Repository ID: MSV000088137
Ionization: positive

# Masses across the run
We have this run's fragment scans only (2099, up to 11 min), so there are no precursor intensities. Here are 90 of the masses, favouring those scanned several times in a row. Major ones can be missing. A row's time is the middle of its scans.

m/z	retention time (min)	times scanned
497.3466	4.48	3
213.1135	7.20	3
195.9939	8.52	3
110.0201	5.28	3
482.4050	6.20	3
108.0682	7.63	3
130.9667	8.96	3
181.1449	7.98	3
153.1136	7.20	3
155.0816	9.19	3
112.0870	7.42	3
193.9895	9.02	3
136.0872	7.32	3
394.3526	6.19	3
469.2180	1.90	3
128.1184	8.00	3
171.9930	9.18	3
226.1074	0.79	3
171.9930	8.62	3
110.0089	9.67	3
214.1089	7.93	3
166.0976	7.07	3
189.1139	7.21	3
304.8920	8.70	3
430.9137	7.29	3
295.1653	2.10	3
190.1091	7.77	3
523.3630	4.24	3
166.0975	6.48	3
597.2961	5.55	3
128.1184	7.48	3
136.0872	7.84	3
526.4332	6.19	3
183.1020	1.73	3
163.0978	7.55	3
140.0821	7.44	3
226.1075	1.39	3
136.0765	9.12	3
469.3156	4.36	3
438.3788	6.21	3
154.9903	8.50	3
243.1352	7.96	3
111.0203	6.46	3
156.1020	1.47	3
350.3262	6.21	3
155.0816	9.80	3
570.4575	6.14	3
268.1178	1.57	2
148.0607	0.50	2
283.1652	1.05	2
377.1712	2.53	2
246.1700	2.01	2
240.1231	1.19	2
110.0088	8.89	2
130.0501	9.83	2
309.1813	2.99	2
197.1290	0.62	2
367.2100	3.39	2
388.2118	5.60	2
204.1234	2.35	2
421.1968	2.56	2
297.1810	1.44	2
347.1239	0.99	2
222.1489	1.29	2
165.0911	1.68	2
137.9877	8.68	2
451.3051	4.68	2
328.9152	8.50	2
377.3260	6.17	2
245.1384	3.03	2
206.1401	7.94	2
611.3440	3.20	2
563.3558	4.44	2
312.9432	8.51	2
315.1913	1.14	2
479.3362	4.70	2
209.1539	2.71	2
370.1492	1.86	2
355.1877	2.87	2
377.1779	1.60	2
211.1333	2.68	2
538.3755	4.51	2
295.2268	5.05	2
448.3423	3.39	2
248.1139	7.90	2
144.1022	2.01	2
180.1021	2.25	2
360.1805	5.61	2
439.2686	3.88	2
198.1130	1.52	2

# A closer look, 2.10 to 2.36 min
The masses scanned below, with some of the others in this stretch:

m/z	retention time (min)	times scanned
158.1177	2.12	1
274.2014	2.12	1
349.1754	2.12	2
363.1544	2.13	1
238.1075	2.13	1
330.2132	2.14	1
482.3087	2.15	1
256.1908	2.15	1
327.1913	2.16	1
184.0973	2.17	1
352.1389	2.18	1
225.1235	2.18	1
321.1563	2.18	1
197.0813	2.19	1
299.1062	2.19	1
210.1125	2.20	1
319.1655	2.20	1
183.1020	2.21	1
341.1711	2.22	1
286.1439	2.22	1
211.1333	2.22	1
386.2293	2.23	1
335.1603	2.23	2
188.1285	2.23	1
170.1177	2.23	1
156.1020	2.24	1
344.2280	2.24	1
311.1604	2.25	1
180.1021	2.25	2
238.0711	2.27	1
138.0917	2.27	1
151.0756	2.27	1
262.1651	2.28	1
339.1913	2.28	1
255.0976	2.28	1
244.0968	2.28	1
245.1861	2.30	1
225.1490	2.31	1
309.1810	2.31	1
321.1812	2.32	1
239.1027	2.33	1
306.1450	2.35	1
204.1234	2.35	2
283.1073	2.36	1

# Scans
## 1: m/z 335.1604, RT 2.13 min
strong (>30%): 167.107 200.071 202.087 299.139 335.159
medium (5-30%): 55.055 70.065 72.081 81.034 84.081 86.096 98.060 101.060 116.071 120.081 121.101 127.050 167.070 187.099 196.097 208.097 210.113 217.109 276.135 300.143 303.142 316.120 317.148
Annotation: Best ion formula, uncertain: C17H23N2O5+. Estimated probability 0.82.
Assigned peaks:
  m/z 335.159 C17H23N2O5+ precursor
  m/z 299.139 C17H19N2O3+ loss of 2 H2O
  m/z 210.113 C11H16NO3+
  m/z 208.097 C11H14NO3+
  m/z 202.087 C12H12NO2+
  m/z 200.071 C12H10NO2+
  m/z 196.097 C10H14NO3+
  m/z 187.099 C12H13NO+•
  m/z 167.107 C10H15O2+
  m/z 167.070 C9H11O3+
  m/z 127.050 C5H7N2O2+
  m/z 121.101 C9H13+
  m/z 120.081 C8H10N+
  m/z 116.071 C5H10NO2+
  m/z 101.060 C5H9O2+
  m/z 98.060 C5H8NO+
  m/z 86.096 C5H12N+
  m/z 84.081 C5H10N+
  m/z 81.034 C5H5O+
  m/z 72.081 C4H10N+
  m/z 70.065 C4H8N+
  m/z 55.055 C4H7+

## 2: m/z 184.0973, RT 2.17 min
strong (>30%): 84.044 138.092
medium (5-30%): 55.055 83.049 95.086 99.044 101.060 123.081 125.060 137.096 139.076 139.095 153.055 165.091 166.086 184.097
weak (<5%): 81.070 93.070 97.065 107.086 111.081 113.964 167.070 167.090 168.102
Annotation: Composition C9H14NO3+; not identified further. Estimated probability 1.00.
Assigned peaks:
  m/z 184.097 C9H14NO3+ precursor
  m/z 166.086 C9H12NO2+ loss of H2O
  m/z 153.055 C8H9O3+ loss of CH5N
  m/z 139.076 C8H11O2+ loss of CH3NO
  m/z 138.092 C8H12NO+ loss of CH2O2
  m/z 125.060 C7H9O2+ loss of C2H5NO
  m/z 123.081 C8H11O+ loss of CH3NO2
  m/z 107.086 C8H11+ loss of CH3NO3
  m/z 101.060 C5H9O2+ loss of C4H5NO
  m/z 99.044 C5H7O2+ loss of C4H7NO
  m/z 97.065 C6H9O+ loss of C3H5NO2
  m/z 95.086 C7H11+ loss of C2H3NO3
  m/z 84.044 C4H6NO+
  m/z 83.049 C5H7O+
  m/z 55.055 C4H7+

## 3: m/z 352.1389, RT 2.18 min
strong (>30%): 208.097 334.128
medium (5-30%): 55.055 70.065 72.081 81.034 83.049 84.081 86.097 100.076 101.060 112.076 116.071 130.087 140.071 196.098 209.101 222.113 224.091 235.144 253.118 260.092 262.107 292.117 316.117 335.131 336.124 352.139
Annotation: Ion C17H22NO7+, likely [M+H]+ of C17H21NO7; structure open. Estimated probability 0.72.
Assigned peaks:
  m/z 352.139 C17H22NO7+ precursor
  m/z 334.128 C17H20NO6+ loss of H2O
  m/z 316.117 C17H18NO5+ loss of 2 H2O
  m/z 292.117 C15H18NO5+ loss of C2H4O2
  m/z 262.107 C14H16NO4+ loss of C3H6O3
  m/z 260.092 C14H14NO4+ loss of C3H8O3
  m/z 224.091 C11H14NO4+
  m/z 222.113 C12H16NO3+
  m/z 208.097 C11H14NO3+
  m/z 196.098 C10H14NO3+
  m/z 140.071 C7H10NO2+
  m/z 130.087 C6H12NO2+
  m/z 116.071 C5H10NO2+
  m/z 112.076 C6H10NO+
  m/z 101.060 C5H9O2+
  m/z 100.076 C5H10NO+
  m/z 86.097 C5H12N+
  m/z 84.081 C5H10N+
  m/z 83.049 C5H7O+
  m/z 81.034 C5H5O+
  m/z 72.081 C4H10N+
  m/z 70.065 C4H8N+
  m/z 55.055 C4H7+

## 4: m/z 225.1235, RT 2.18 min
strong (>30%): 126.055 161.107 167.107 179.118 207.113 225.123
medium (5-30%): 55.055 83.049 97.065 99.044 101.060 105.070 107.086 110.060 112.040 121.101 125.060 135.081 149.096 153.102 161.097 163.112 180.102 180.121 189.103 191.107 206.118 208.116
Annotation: Composition C11H17N2O3+; not identified further. Estimated probability 1.00.
Assigned peaks:
  m/z 225.123 C11H17N2O3+ precursor
  m/z 207.113 C11H15N2O2+ loss of H2O
  m/z 189.103 C11H13N2O+ loss of 2 H2O
  m/z 180.102 C10H14NO2+ loss of CH3NO
  m/z 179.118 C10H15N2O+ loss of CH2O2
  m/z 167.107 C10H15O2+ loss of CH2N2O
  m/z 161.107 C10H13N2+ loss of CH2O2 + H2O
  m/z 153.102 C8H13N2O+ loss of C3H4O2
  m/z 149.096 C10H13O+ loss of CH4N2O2
  m/z 135.081 C9H11O+ loss of C2H6N2O2
  m/z 126.055 C6H8NO2+ loss of C5H9NO
  m/z 125.060 C7H9O2+
  m/z 121.101 C9H13+
  m/z 112.040 C5H6NO2+
  m/z 110.060 C6H8NO+
  m/z 107.086 C8H11+
  m/z 105.070 C8H9+
  m/z 101.060 C5H9O2+
  m/z 99.044 C5H7O2+
  m/z 97.065 C6H9O+
  m/z 83.049 C5H7O+
  m/z 55.055 C4H7+

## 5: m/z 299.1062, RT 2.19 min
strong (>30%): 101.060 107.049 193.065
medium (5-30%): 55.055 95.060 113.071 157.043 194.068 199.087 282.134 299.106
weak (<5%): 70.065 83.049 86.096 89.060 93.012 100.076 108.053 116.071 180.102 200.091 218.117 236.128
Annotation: Ion C13H19N2O4S+, likely [M+H]+ of C13H18N2O4S; structure open. Estimated probability 0.76.
Assigned peaks:
  m/z 299.106 C13H19N2O4S+ precursor
  m/z 199.087 C12H11N2O+
  m/z 193.065 C6H13N2O3S+
  m/z 180.102 C10H14NO2+
  m/z 157.043 C6H9N2OS+
  m/z 113.071 C5H9N2O+
  m/z 107.049 C7H7O+
  m/z 101.060 C5H9O2+
  m/z 100.076 C5H10NO+
  m/z 95.060 C5H7N2+
  m/z 89.060 C4H9O2+
  m/z 86.096 C5H12N+
  m/z 83.049 C5H7O+
  m/z 55.055 C4H7+

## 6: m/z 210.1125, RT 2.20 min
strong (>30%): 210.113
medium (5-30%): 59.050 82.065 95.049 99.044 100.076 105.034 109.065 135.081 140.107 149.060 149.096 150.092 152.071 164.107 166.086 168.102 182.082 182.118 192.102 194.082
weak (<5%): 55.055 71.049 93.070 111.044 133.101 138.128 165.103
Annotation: Composition C11H16NO3+; not identified further. Estimated probability 0.99.
Assigned peaks:
  m/z 210.113 C11H16NO3+ precursor
  m/z 194.082 C10H12NO3+ loss of CH4
  m/z 192.102 C11H14NO2+ loss of H2O
  m/z 182.118 C10H16NO2+ loss of CO
  m/z 182.082 C9H12NO3+ loss of C2H4
  m/z 168.102 C9H14NO2+ loss of C2H2O
  m/z 166.086 C9H12NO2+ loss of C2H4O
  m/z 164.107 C10H14NO+ loss of CH2O2
  m/z 152.071 C8H10NO2+ loss of C3H6O
  m/z 150.092 C9H12NO+ loss of C2H4O2
  m/z 149.096 C10H13O+ loss of CH3NO2
  m/z 149.060 C9H9O2+ loss of C2H7NO
  m/z 140.107 C8H14NO+ loss of C3H2O2
  m/z 138.128 C9H16N+ loss of C2O3
  m/z 135.081 C9H11O+ loss of C2H5NO2
  m/z 133.101 C10H13+ loss of CH3NO3
  m/z 111.044 C6H7O2+ loss of C5H9NO
  m/z 109.065 C7H9O+
  m/z 105.034 C7H5O+
  m/z 100.076 C5H10NO+
  m/z 99.044 C5H7O2+
  m/z 95.049 C6H7O+
  m/z 93.070 C7H9+
  m/z 82.065 C5H8N+
  m/z 71.049 C4H7O+
  m/z 59.050 C3H7O+
  m/z 55.055 C4H7+

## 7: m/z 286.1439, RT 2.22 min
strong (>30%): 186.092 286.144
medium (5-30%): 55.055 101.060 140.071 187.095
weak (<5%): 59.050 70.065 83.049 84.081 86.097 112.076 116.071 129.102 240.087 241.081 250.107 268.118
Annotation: Composition C17H20NO3+; not identified further. Estimated probability 1.00.
Assigned peaks:
  m/z 286.144 C17H20NO3+ precursor
  m/z 186.092 C12H12NO+
  m/z 140.071 C7H10NO2+
  m/z 116.071 C5H10NO2+
  m/z 112.076 C6H10NO+
  m/z 101.060 C5H9O2+
  m/z 86.097 C5H12N+
  m/z 83.049 C5H7O+
  m/z 70.065 C4H8N+
  m/z 59.050 C3H7O+
  m/z 55.055 C4H7+

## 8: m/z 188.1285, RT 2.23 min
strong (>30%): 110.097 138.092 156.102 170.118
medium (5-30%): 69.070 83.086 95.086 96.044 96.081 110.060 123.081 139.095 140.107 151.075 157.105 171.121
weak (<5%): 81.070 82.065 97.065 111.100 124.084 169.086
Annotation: Ion C9H18NO3+, likely [M+H]+ of C9H17NO3; structure open. Estimated probability 0.99.
Assigned peaks:
  m/z 170.118 C9H16NO2+ loss of H2O
  m/z 156.102 C8H14NO2+ loss of CH4O
  m/z 140.107 C8H14NO+ loss of CH4O2
  m/z 138.092 C8H12NO+
  m/z 123.081 C8H11O+
  m/z 110.097 C7H12N+ loss of C2H6O3
  m/z 110.060 C6H8NO+
  m/z 97.065 C6H9O+ loss of C3H9NO2
  m/z 96.081 C6H10N+ loss of C3H8O3
  m/z 96.044 C5H6NO+
  m/z 95.086 C7H11+ loss of C2H7NO3
  m/z 83.086 C6H11+
  m/z 81.070 C6H9+
  m/z 69.070 C5H9+

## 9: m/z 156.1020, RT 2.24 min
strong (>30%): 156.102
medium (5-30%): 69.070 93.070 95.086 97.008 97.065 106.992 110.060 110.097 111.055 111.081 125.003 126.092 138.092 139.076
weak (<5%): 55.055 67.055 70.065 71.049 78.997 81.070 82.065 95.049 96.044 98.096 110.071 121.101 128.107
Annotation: Ion C8H14NO2+, likely [M+H]+ of C8H13NO2; structure open. Estimated probability 0.79.
Assigned peaks:
  m/z 156.102 C8H14NO2+ precursor
  m/z 139.076 C8H11O2+ loss of NH3
  m/z 138.092 C8H12NO+ loss of H2O
  m/z 128.107 C7H14NO+ loss of CO
  m/z 126.092 C7H12NO+ loss of CH2O
  m/z 111.081 C7H11O+ loss of CH3NO
  m/z 110.097 C7H12N+ loss of CH2O2
  m/z 110.060 C6H8NO+ loss of C2H6O
  m/z 98.096 C6H12N+ loss of C2H2O2
  m/z 97.065 C6H9O+ loss of C2H5NO
  m/z 96.044 C5H6NO+ loss of C3H8O
  m/z 95.086 C7H11+ loss of CH3NO2
  m/z 95.049 C6H7O+ loss of C2H7NO
  m/z 93.070 C7H9+ loss of CH5NO2
  m/z 82.065 C5H8N+ loss of C3H6O2
  m/z 81.070 C6H9+ loss of C2H5NO2
  m/z 71.049 C4H7O+ loss of C4H7NO
  m/z 70.065 C4H8N+ loss of C4H6O2
  m/z 69.070 C5H9+ loss of C3H5NO2
  m/z 67.055 C5H7+ loss of C3H7NO2
  m/z 55.055 C4H7+

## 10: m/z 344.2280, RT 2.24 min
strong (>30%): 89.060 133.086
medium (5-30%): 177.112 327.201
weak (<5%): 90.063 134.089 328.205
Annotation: C14H30O8, seen as [M+NH4]+; assigned to heptaethylene glycol, OCCOCCOCCOCCOCCOCCOCCO. Estimated probability 0.96. Likely class: Organooxygen compounds.
Chance of each structure for C14H30O8 [M+NH4]+:
  96% heptaethylene glycol, OCCOCCOCCOCCOCCOCCOCCO
  4% not listed
Assigned peaks:
  m/z 327.201 C14H31O8+ loss of NH3
  m/z 177.112 C8H17O4+ from *CCOCCOCCOCCO
  m/z 133.086 C6H13O3+ from *CCOCCOCCO
  m/z 89.060 C4H9O2+ from *CCOCCO

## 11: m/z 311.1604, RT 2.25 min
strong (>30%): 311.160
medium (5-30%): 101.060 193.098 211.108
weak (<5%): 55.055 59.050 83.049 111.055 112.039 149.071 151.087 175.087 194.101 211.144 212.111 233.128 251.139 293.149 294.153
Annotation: Best ion formula, uncertain: C15H23N2O5+. Estimated probability 0.68.
Chance of each structure for C15H22N2O5 [M+H]+:
  31% 5-[[3-(4-carboxybutoxy)-2-pyridinyl]amino]pentanoic acid, O=C(O)CCCCNc1ncccc1OCCCCC(=O)O
  3% O=C(O)CCCCN(CCCCC(=O)O)c1ncccc1O (in silico)
  66% not listed
Assigned peaks:
  m/z 311.160 C15H23N2O5+ precursor
  m/z 293.149 C15H21N2O4+ loss of H2O
  m/z 251.139 C13H19N2O3+ loss of C2H4O2
  m/z 233.128 C13H17N2O2+ loss of C2H6O3
  m/z 211.108 C10H15N2O3+
  m/z 193.098 C10H13N2O2+
  m/z 175.087 C10H11N2O+
  m/z 151.087 C8H11N2O+
  m/z 149.071 C8H9N2O+
  m/z 112.039 C5H6NO2+
  m/z 111.055 C5H7N2O+
  m/z 101.060 C5H9O2+
  m/z 83.049 C5H7O+
  m/z 59.050 C3H7O+
  m/z 55.055 C4H7+

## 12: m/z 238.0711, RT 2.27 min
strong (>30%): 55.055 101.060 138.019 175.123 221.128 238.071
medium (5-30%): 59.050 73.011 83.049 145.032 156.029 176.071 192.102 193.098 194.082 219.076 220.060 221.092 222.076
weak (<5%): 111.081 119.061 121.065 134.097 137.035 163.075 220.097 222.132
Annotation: Best ion formula, uncertain: C11H12NO5+. This scan alone may not settle the call.

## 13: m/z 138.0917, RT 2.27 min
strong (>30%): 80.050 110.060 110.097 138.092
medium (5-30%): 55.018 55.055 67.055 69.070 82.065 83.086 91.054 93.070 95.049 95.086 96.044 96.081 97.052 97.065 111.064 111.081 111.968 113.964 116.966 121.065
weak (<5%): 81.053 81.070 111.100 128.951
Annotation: Elutes with scan 9, and the two masses fit one molecule, C8H13NO2, as [M+H]+ there and [M+H-H2O]+ here. That would make the ion C8H12NO+.
Assigned peaks:
  m/z 138.092 C8H12NO+ precursor
  m/z 121.065 C8H9O+ loss of NH3
  m/z 111.081 C7H11O+ loss of HCN
  m/z 110.097 C7H12N+ loss of CO
  m/z 110.060 C6H8NO+ loss of C2H4
  m/z 97.065 C6H9O+ loss of C2H3N
  m/z 96.081 C6H10N+ loss of C2H2O
  m/z 96.044 C5H6NO+ loss of C3H6
  m/z 95.086 C7H11+ loss of HNCO
  m/z 95.049 C6H7O+ loss of C2H5N
  m/z 93.070 C7H9+ loss of CH3NO
  m/z 91.054 C7H7+ loss of CH5NO
  m/z 83.086 C6H11+ loss of C2HNO
  m/z 82.065 C5H8N+ loss of C3H4O
  m/z 81.070 C6H9+ loss of C2H3NO
  m/z 80.050 C5H6N+ loss of C3H6O
  m/z 69.070 C5H9+ loss of C3H3NO
  m/z 67.055 C5H7+ loss of C3H5NO
  m/z 55.055 C4H7+ loss of C4H5NO
  m/z 55.018 C3H3O+ loss of C5H9N

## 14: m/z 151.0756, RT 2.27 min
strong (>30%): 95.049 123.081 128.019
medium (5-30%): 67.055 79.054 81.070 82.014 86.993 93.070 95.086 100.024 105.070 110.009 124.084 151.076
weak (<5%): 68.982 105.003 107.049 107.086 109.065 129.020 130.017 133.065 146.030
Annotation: Composition C9H11O2+; not identified further. Estimated probability 0.96.
Assigned peaks:
  m/z 151.076 C9H11O2+ precursor
  m/z 123.081 C8H11O+ loss of CO
  m/z 109.065 C7H9O+ loss of C2H2O
  m/z 107.049 C7H7O+ loss of C2H4O
  m/z 105.070 C8H9+ loss of CH2O2
  m/z 95.086 C7H11+ loss of C2O2
  m/z 95.049 C6H7O+ loss of C3H4O
  m/z 93.070 C7H9+ loss of C2H2O2
  m/z 81.070 C6H9+ loss of C3H2O2
  m/z 79.054 C6H7+ loss of C3H4O2
  m/z 67.055 C5H7+ loss of C4H4O2

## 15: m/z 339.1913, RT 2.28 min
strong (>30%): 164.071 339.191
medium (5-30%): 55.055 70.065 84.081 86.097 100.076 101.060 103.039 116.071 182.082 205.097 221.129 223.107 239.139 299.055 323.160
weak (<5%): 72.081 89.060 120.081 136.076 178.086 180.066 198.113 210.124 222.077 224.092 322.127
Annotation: Best ion formula, uncertain: C17H27N2O5+. This scan alone may not settle the call. Estimated probability 0.72.
Assigned peaks:
  m/z 339.191 C17H27N2O5+ precursor
  m/z 323.160 C16H23N2O5+ loss of CH4
  m/z 239.139 C12H19N2O3+
  m/z 224.092 C11H14NO4+
  m/z 223.107 C11H15N2O3+
  m/z 222.077 C11H12NO4+
  m/z 221.129 C12H17N2O2+
  m/z 205.097 C11H13N2O2+
  m/z 198.113 C10H16NO3+
  m/z 182.082 C9H12NO3+
  m/z 180.066 C9H10NO3+
  m/z 178.086 C10H12NO2+
  m/z 164.071 C9H10NO2+
  m/z 136.076 C8H10NO+
  m/z 120.081 C8H10N+
  m/z 116.071 C5H10NO2+
  m/z 103.039 C4H7O3+
  m/z 101.060 C5H9O2+
  m/z 100.076 C5H10NO+
  m/z 86.097 C5H12N+
  m/z 84.081 C5H10N+
  m/z 72.081 C4H10N+
  m/z 70.065 C4H8N+
  m/z 55.055 C4H7+

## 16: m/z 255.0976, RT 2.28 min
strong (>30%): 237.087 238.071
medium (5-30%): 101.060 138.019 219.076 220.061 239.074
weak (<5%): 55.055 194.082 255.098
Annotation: Composition C11H15N2O5+; not identified further. Estimated probability 1.00.
Assigned peaks:
  m/z 255.098 C11H15N2O5+ precursor
  m/z 238.071 C11H12NO5+ loss of NH3
  m/z 237.087 C11H13N2O4+ loss of H2O
  m/z 220.061 C11H10NO4+ loss of H2O + NH3
  m/z 219.076 C11H11N2O3+ loss of 2 H2O
  m/z 194.082 C10H12NO3+ loss of CH3NO2
  m/z 138.019 C6H4NO3+
  m/z 101.060 C5H9O2+
  m/z 55.055 C4H7+

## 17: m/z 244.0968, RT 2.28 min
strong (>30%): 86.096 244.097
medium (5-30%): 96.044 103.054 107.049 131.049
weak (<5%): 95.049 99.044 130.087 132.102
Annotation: Best ion formula, uncertain: C14H14NO3+.

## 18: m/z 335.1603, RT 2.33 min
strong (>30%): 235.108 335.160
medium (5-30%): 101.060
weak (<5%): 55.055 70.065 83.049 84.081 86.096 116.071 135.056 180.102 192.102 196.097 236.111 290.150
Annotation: Ion C17H23N2O5+, likely [M+H]+ of C17H22N2O5; structure open. This scan alone may not settle the call. Estimated probability 0.73.
Assigned peaks:
  m/z 335.160 C17H23N2O5+ precursor
  m/z 235.108 C12H15N2O3+
  m/z 196.097 C10H14NO3+
  m/z 180.102 C10H14NO2+
  m/z 135.056 C7H7N2O+
  m/z 101.060 C5H9O2+
  m/z 83.049 C5H7O+
  m/z 55.055 C4H7+

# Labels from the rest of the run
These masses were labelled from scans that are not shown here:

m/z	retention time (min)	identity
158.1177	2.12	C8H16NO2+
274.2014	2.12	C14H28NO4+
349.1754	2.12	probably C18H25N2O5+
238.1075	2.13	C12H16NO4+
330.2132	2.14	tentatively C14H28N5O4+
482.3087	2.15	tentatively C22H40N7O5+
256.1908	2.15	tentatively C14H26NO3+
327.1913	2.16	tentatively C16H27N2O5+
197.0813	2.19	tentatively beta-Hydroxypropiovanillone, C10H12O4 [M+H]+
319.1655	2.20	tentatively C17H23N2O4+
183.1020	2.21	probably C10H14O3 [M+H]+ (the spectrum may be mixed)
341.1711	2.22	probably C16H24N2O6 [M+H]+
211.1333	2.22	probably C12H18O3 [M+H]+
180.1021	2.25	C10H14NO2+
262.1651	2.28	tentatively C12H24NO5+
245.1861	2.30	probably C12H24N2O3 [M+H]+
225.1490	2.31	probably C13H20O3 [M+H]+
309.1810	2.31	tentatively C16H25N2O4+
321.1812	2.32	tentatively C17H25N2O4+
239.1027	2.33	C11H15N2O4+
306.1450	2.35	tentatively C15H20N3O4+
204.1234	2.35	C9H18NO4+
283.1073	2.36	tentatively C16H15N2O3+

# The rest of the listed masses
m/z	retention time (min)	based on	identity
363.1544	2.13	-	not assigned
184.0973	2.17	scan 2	C9H14NO3+
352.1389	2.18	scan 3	probably C17H21NO7 [M+H]+
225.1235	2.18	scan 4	C11H17N2O3+
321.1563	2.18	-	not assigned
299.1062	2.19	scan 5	probably C13H18N2O4S [M+H]+
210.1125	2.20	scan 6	C11H16NO3+
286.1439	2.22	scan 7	C17H20NO3+
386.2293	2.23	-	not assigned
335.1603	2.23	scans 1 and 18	probably C17H22N2O5 [M+H]+
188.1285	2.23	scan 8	probably C9H17NO3 [M+H]+
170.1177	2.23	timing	probably [M+H-H2O]+ of the molecule that gives 188.1285 (C9H17NO3)
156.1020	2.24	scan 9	probably C8H13NO2 [M+H]+
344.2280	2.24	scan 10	heptaethylene glycol, C14H30O8 [M+NH4]+, usually a lab contaminant
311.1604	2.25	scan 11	tentatively C15H23N2O5+
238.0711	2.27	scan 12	tentatively C11H12NO5+
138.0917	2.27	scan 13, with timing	probably [M+H-H2O]+ of the molecule that gives 156.1020 (C8H13NO2)
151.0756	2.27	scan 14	C9H11O2+
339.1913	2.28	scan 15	tentatively C17H27N2O5+
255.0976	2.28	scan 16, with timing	C11H15N2O5+, though it may just be [M+2Na-H]+ of the molecule that gives 211.1333 (C12H18O3)
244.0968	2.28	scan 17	tentatively C14H14NO3+

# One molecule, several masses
- At 2.23 min, 2 masses probably come from one molecule, C9H17NO3: 188.1285 [M+H]+ and 170.1177 [M+H-H2O]+.
- At 2.24 min, 2 masses probably come from one molecule, C8H13NO2: 156.1020 [M+H]+ and 138.0917 [M+H-H2O]+.